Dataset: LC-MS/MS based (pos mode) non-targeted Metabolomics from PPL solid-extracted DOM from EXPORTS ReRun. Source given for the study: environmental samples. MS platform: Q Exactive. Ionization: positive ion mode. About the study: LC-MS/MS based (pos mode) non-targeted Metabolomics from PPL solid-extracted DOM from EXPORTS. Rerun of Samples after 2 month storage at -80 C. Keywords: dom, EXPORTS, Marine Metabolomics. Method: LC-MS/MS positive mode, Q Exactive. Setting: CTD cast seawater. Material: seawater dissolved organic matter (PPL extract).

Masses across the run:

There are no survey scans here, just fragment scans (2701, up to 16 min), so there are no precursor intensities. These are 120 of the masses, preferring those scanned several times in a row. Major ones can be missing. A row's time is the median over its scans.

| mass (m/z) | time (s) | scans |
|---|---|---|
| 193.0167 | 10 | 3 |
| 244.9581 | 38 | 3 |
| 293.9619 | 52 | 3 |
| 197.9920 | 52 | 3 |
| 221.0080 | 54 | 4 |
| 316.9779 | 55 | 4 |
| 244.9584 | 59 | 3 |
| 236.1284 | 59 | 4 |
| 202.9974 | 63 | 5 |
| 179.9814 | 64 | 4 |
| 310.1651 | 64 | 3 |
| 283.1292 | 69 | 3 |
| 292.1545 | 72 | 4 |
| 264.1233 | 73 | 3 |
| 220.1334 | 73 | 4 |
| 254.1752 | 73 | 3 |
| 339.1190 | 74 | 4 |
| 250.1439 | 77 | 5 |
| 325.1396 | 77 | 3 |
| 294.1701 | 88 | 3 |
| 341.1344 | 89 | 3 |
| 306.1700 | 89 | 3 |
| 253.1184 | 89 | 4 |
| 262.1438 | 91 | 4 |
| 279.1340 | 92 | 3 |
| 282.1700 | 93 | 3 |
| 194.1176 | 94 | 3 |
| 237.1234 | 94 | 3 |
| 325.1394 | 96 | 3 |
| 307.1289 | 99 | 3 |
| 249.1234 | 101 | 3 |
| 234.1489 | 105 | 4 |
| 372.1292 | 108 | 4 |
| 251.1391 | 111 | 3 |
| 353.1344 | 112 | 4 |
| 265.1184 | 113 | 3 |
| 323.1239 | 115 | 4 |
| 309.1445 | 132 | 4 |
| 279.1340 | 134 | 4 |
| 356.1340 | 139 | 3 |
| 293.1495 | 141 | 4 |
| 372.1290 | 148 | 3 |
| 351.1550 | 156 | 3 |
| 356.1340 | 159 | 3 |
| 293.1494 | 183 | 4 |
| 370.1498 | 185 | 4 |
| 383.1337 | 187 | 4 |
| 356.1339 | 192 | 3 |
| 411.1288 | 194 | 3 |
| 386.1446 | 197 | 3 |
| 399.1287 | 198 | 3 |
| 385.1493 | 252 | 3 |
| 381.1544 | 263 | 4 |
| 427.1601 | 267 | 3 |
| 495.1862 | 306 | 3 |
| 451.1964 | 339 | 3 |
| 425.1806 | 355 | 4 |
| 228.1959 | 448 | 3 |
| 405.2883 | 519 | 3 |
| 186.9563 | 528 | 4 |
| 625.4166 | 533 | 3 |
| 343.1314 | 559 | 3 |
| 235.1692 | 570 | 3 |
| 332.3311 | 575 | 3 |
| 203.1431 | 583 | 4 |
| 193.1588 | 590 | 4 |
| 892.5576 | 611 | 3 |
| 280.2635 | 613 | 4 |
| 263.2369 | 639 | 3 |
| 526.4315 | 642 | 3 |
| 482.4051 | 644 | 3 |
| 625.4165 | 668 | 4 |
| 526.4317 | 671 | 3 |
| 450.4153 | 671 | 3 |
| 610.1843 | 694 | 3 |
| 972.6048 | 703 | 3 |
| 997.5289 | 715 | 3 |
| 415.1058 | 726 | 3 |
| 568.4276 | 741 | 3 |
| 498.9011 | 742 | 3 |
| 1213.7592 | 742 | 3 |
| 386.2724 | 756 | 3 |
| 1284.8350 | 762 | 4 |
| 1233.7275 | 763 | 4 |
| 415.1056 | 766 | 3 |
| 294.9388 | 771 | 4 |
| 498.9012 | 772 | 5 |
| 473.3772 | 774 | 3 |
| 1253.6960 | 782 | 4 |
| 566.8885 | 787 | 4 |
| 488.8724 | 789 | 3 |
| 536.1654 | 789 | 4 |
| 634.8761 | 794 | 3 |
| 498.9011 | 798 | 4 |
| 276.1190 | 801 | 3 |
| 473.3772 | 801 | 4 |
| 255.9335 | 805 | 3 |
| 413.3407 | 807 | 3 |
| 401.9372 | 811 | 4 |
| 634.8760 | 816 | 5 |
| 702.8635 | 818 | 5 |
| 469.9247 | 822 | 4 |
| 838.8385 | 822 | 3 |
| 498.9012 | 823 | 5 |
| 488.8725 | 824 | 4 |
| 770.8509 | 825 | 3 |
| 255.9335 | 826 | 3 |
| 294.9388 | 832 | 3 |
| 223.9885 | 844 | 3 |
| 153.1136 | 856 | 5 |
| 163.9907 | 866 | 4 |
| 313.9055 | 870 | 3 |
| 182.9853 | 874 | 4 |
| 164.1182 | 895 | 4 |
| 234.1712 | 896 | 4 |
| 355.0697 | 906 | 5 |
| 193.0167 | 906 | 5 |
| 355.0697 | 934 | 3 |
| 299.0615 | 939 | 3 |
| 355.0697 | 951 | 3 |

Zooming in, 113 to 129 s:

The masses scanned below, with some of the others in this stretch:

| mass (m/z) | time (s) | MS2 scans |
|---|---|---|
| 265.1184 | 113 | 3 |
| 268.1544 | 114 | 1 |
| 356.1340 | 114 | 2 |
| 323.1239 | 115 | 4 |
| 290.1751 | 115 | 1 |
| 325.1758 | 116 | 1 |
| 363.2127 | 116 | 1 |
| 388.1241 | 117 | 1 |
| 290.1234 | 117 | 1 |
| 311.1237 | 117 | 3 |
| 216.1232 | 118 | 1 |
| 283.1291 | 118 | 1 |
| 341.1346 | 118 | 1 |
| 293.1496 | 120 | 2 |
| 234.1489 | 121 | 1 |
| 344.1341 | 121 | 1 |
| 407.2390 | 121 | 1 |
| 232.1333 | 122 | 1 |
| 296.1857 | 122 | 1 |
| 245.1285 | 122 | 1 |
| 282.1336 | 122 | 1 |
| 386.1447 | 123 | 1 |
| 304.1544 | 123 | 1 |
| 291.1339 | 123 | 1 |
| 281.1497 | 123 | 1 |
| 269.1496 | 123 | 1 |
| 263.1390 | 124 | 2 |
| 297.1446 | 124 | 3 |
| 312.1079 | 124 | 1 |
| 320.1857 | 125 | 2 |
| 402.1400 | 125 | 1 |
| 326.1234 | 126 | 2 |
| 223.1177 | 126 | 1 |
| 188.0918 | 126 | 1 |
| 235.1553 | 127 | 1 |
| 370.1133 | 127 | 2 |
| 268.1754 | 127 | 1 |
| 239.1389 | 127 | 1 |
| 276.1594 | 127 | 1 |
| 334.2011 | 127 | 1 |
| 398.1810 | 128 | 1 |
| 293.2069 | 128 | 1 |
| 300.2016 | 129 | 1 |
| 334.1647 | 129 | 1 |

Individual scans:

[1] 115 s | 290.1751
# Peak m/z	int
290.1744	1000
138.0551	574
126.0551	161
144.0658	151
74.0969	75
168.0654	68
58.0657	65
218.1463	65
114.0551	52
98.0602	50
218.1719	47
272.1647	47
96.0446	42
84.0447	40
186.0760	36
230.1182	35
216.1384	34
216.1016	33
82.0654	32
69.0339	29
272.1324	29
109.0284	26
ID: Best ion formula, uncertain: C17H24NO3+.

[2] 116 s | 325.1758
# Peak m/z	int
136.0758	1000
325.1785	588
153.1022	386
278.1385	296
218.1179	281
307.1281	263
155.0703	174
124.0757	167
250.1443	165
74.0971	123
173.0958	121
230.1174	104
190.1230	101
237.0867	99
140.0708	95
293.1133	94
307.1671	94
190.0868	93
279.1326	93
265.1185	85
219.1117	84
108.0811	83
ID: The ion is C16H25N2O5+.

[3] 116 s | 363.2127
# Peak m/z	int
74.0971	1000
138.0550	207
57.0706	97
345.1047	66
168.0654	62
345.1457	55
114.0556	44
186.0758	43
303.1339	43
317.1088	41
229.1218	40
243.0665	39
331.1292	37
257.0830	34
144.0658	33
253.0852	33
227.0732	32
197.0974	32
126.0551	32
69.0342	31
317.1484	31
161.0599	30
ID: Candidate ion formulas, none certain: C16H31N2O7+ 0.16. Fragments with one fitting formula: 138.0550 C7H8NO2+, 74.0971 C4H12N+.

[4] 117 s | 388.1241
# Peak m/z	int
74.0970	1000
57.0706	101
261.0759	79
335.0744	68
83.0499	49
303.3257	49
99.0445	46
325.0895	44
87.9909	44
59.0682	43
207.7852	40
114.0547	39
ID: Best ion formula, uncertain: C16H22NO10+. Another ion of the same compound would help confirm this.

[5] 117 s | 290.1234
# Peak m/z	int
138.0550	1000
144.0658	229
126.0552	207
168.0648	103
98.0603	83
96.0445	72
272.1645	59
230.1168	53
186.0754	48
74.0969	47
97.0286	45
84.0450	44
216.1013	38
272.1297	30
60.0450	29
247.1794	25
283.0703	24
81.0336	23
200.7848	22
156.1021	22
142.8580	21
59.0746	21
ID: The ion is C12H20NO7+. Class: Organooxygen compounds.
Candidates for C12H19NO7 [M+H]+, with the chance of each: C=C(C)C(=O)OC1OC(CO)C(O)C(O)C1NC(C)=O, p=0.13 | CC(=O)N(C(=O)C1CC1)C1C(O)OC(CO)C(O)C1O (in silico), p=0.04 | C=C(C)C(=O)OCC1OC(O)C(NC(C)=O)C(O)C1O, p=0.03 | something else, p=0.80

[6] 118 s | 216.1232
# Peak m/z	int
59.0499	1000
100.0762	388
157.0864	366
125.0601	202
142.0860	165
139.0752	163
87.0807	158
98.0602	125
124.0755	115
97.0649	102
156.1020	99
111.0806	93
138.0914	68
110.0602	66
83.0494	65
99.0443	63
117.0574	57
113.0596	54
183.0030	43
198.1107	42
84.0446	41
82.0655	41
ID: Ion C10H18NO4+, likely [M+H]+ of C10H17NO4; structure open.

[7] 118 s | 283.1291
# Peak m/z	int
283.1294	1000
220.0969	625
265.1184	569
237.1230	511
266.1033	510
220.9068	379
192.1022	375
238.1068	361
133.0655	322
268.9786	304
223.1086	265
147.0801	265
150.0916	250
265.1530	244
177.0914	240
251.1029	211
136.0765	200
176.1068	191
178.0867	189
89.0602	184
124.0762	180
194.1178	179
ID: The ion is C13H19N2O5+.

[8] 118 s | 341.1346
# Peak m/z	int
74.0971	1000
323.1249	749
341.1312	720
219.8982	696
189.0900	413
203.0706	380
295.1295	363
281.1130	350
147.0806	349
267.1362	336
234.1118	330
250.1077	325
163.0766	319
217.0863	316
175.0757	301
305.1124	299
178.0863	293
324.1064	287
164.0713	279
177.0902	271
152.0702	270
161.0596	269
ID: Best ion formula, uncertain: C15H21N2O7+.

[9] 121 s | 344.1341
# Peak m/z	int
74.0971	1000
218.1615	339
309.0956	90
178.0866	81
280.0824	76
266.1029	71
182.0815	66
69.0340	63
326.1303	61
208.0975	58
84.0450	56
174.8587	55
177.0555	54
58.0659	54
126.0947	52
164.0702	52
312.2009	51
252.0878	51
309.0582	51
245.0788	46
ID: Best ion formula, uncertain: C15H22NO8+. A better scan would help confirm this.

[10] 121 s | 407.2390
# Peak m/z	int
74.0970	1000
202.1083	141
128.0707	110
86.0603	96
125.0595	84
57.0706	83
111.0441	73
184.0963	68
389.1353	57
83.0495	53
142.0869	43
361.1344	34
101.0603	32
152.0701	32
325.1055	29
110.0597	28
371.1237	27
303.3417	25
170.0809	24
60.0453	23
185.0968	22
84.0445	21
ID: Best ion formula, uncertain: C18H35N2O8+. Another ion of the same compound would help confirm this.

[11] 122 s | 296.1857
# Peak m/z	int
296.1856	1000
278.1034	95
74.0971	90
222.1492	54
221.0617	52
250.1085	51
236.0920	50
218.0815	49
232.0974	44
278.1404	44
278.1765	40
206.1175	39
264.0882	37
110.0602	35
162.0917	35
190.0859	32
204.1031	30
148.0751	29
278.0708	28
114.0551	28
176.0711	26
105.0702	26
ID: Ion C16H26NO4+, likely [M+H]+ of C16H25NO4; structure open.

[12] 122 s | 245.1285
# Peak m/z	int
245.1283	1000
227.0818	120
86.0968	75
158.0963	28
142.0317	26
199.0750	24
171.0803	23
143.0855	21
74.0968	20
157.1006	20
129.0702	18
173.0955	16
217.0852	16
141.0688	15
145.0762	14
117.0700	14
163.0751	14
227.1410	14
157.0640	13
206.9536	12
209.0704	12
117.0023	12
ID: Fragment formulas: 158.0963 C11H12N+, 86.0968 C5H12N+. Best ion formula, uncertain: C14H17N2O2+.

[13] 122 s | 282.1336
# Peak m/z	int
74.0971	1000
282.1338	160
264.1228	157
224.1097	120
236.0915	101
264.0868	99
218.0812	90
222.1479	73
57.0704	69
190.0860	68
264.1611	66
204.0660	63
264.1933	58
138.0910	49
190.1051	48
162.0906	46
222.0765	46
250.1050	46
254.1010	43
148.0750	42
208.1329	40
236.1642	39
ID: Ion C14H20NO5+, likely [M+H]+ of C14H19NO5; structure open.

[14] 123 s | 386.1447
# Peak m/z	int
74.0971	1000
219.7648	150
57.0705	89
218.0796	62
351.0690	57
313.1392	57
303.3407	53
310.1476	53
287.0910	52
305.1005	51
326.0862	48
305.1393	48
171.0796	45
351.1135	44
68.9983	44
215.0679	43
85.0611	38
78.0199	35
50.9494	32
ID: Best ion formula, uncertain: C17H24NO9+. Another ion of the same compound would help confirm this.

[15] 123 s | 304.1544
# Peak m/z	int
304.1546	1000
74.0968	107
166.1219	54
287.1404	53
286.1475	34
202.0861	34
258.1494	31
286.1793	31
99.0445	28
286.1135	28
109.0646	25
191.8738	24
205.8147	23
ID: Ion C17H22NO4+, likely [M+H]+ of C17H21NO4; structure open.

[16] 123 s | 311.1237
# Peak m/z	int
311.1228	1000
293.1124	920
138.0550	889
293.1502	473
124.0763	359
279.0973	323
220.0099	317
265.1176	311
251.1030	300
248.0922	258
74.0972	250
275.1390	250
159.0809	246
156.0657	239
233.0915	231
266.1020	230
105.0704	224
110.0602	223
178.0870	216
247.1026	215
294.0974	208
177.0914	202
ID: Precursor loses NH3 to 294.0974, CH4O to 279.0973, CH3NO to 266.1020, C2H4O2 to 251.1030. Fragments with one fitting formula: 156.0657 C7H10NO3+, 138.0550 C7H8NO2+, 124.0763 C7H10NO+, 110.0602 C6H8NO+, 105.0704 C8H9+.

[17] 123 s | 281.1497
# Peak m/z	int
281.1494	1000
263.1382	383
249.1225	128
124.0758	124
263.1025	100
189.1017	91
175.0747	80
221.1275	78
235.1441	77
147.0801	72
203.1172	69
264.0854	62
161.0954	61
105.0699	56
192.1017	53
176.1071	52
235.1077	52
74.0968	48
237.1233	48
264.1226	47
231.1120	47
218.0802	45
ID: Best ion formula, uncertain: C14H21N2O4+. A better scan would help confirm this.

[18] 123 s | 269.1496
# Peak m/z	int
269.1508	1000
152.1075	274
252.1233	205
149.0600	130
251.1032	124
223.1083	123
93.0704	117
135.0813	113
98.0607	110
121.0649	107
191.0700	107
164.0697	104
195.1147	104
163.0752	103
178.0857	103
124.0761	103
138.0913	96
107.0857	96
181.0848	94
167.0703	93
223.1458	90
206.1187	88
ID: Ion C13H21N2O4+, likely [M+H]+ of C13H20N2O4; structure open.
Candidates for C13H17NO4 [M+NH4]+, with the chance of each: Alibendol, C=CCc1cc(OC)c(O)c(C(=O)NCCO)c1, p=0.12 | something else, p=0.88

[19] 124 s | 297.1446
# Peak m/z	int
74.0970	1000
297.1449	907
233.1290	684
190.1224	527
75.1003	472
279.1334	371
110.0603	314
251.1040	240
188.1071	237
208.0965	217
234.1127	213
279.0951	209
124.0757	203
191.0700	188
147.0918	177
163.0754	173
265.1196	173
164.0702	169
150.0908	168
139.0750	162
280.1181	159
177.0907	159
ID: Assigned product ions: 233.1290 C13H17N2O2+, 190.1224 C12H16NO+, 74.0970 C4H12N+. The ion is C14H21N2O5+.

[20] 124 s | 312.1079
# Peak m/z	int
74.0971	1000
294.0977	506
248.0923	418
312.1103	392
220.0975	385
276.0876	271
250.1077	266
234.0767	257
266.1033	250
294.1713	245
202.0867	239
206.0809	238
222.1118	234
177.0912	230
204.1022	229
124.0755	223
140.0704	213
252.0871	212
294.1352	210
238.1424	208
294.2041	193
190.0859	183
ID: Ion C14H18NO7+, likely [M+H]+ of C14H17NO7; structure open.

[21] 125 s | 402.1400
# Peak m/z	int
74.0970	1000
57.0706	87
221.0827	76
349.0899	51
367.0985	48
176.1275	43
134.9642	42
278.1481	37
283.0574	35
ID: Best ion formula, uncertain: C17H24NO10+. Another ion of the same compound would help confirm this.

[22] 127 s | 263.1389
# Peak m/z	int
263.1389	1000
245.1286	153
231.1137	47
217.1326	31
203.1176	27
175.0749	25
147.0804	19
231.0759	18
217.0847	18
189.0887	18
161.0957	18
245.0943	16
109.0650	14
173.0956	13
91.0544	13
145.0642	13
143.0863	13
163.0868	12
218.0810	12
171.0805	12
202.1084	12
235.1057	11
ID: Ion C14H19N2O3+, likely [M+H]+ of C14H18N2O3; structure open.

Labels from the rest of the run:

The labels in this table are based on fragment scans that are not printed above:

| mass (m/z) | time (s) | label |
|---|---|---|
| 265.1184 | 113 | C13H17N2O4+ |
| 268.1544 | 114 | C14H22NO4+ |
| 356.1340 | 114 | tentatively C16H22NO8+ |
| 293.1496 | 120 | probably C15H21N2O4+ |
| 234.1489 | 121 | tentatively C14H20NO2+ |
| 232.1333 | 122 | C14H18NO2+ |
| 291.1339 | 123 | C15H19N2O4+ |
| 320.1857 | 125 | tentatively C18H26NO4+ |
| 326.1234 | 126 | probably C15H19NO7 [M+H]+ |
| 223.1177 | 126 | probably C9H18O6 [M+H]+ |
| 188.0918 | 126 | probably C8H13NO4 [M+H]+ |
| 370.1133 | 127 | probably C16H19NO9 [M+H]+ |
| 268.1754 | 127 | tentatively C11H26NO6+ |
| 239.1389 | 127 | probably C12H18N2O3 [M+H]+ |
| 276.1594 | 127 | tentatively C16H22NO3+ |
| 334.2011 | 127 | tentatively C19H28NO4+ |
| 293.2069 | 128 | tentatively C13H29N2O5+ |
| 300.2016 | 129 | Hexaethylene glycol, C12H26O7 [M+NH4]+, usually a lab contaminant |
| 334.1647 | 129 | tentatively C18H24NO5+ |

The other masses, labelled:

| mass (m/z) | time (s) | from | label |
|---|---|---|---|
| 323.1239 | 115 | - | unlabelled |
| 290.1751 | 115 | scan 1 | tentatively C17H24NO3+ |
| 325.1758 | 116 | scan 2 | C16H25N2O5+ |
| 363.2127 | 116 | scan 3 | unlabelled |
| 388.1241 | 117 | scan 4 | tentatively C16H22NO10+ |
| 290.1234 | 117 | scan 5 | C12H20NO7+ |
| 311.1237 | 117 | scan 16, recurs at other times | unlabelled (perhaps background, or a peak's tail) |
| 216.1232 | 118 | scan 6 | probably C10H17NO4 [M+H]+ |
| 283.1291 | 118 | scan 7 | C13H19N2O5+ |
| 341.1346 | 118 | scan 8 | tentatively C15H21N2O7+ |
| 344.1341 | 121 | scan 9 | tentatively C15H22NO8+ |
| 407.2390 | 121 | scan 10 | tentatively C18H35N2O8+ |
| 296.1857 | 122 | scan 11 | probably C16H25NO4 [M+H]+ |
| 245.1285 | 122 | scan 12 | tentatively C14H17N2O2+ |
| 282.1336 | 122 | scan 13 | probably C14H19NO5 [M+H]+ |
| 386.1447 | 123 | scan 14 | tentatively C17H24NO9+ |
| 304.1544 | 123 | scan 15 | probably C17H21NO4 [M+H]+ |
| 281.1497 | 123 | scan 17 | tentatively C14H21N2O4+ |
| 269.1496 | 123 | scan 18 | probably C13H20N2O4 [M+H]+ |
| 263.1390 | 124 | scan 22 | probably C14H18N2O3 [M+H]+ |
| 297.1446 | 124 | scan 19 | C14H21N2O5+ |
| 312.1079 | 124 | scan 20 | probably C14H17NO7 [M+H]+ |
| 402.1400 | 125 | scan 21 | tentatively C17H24NO10+ |
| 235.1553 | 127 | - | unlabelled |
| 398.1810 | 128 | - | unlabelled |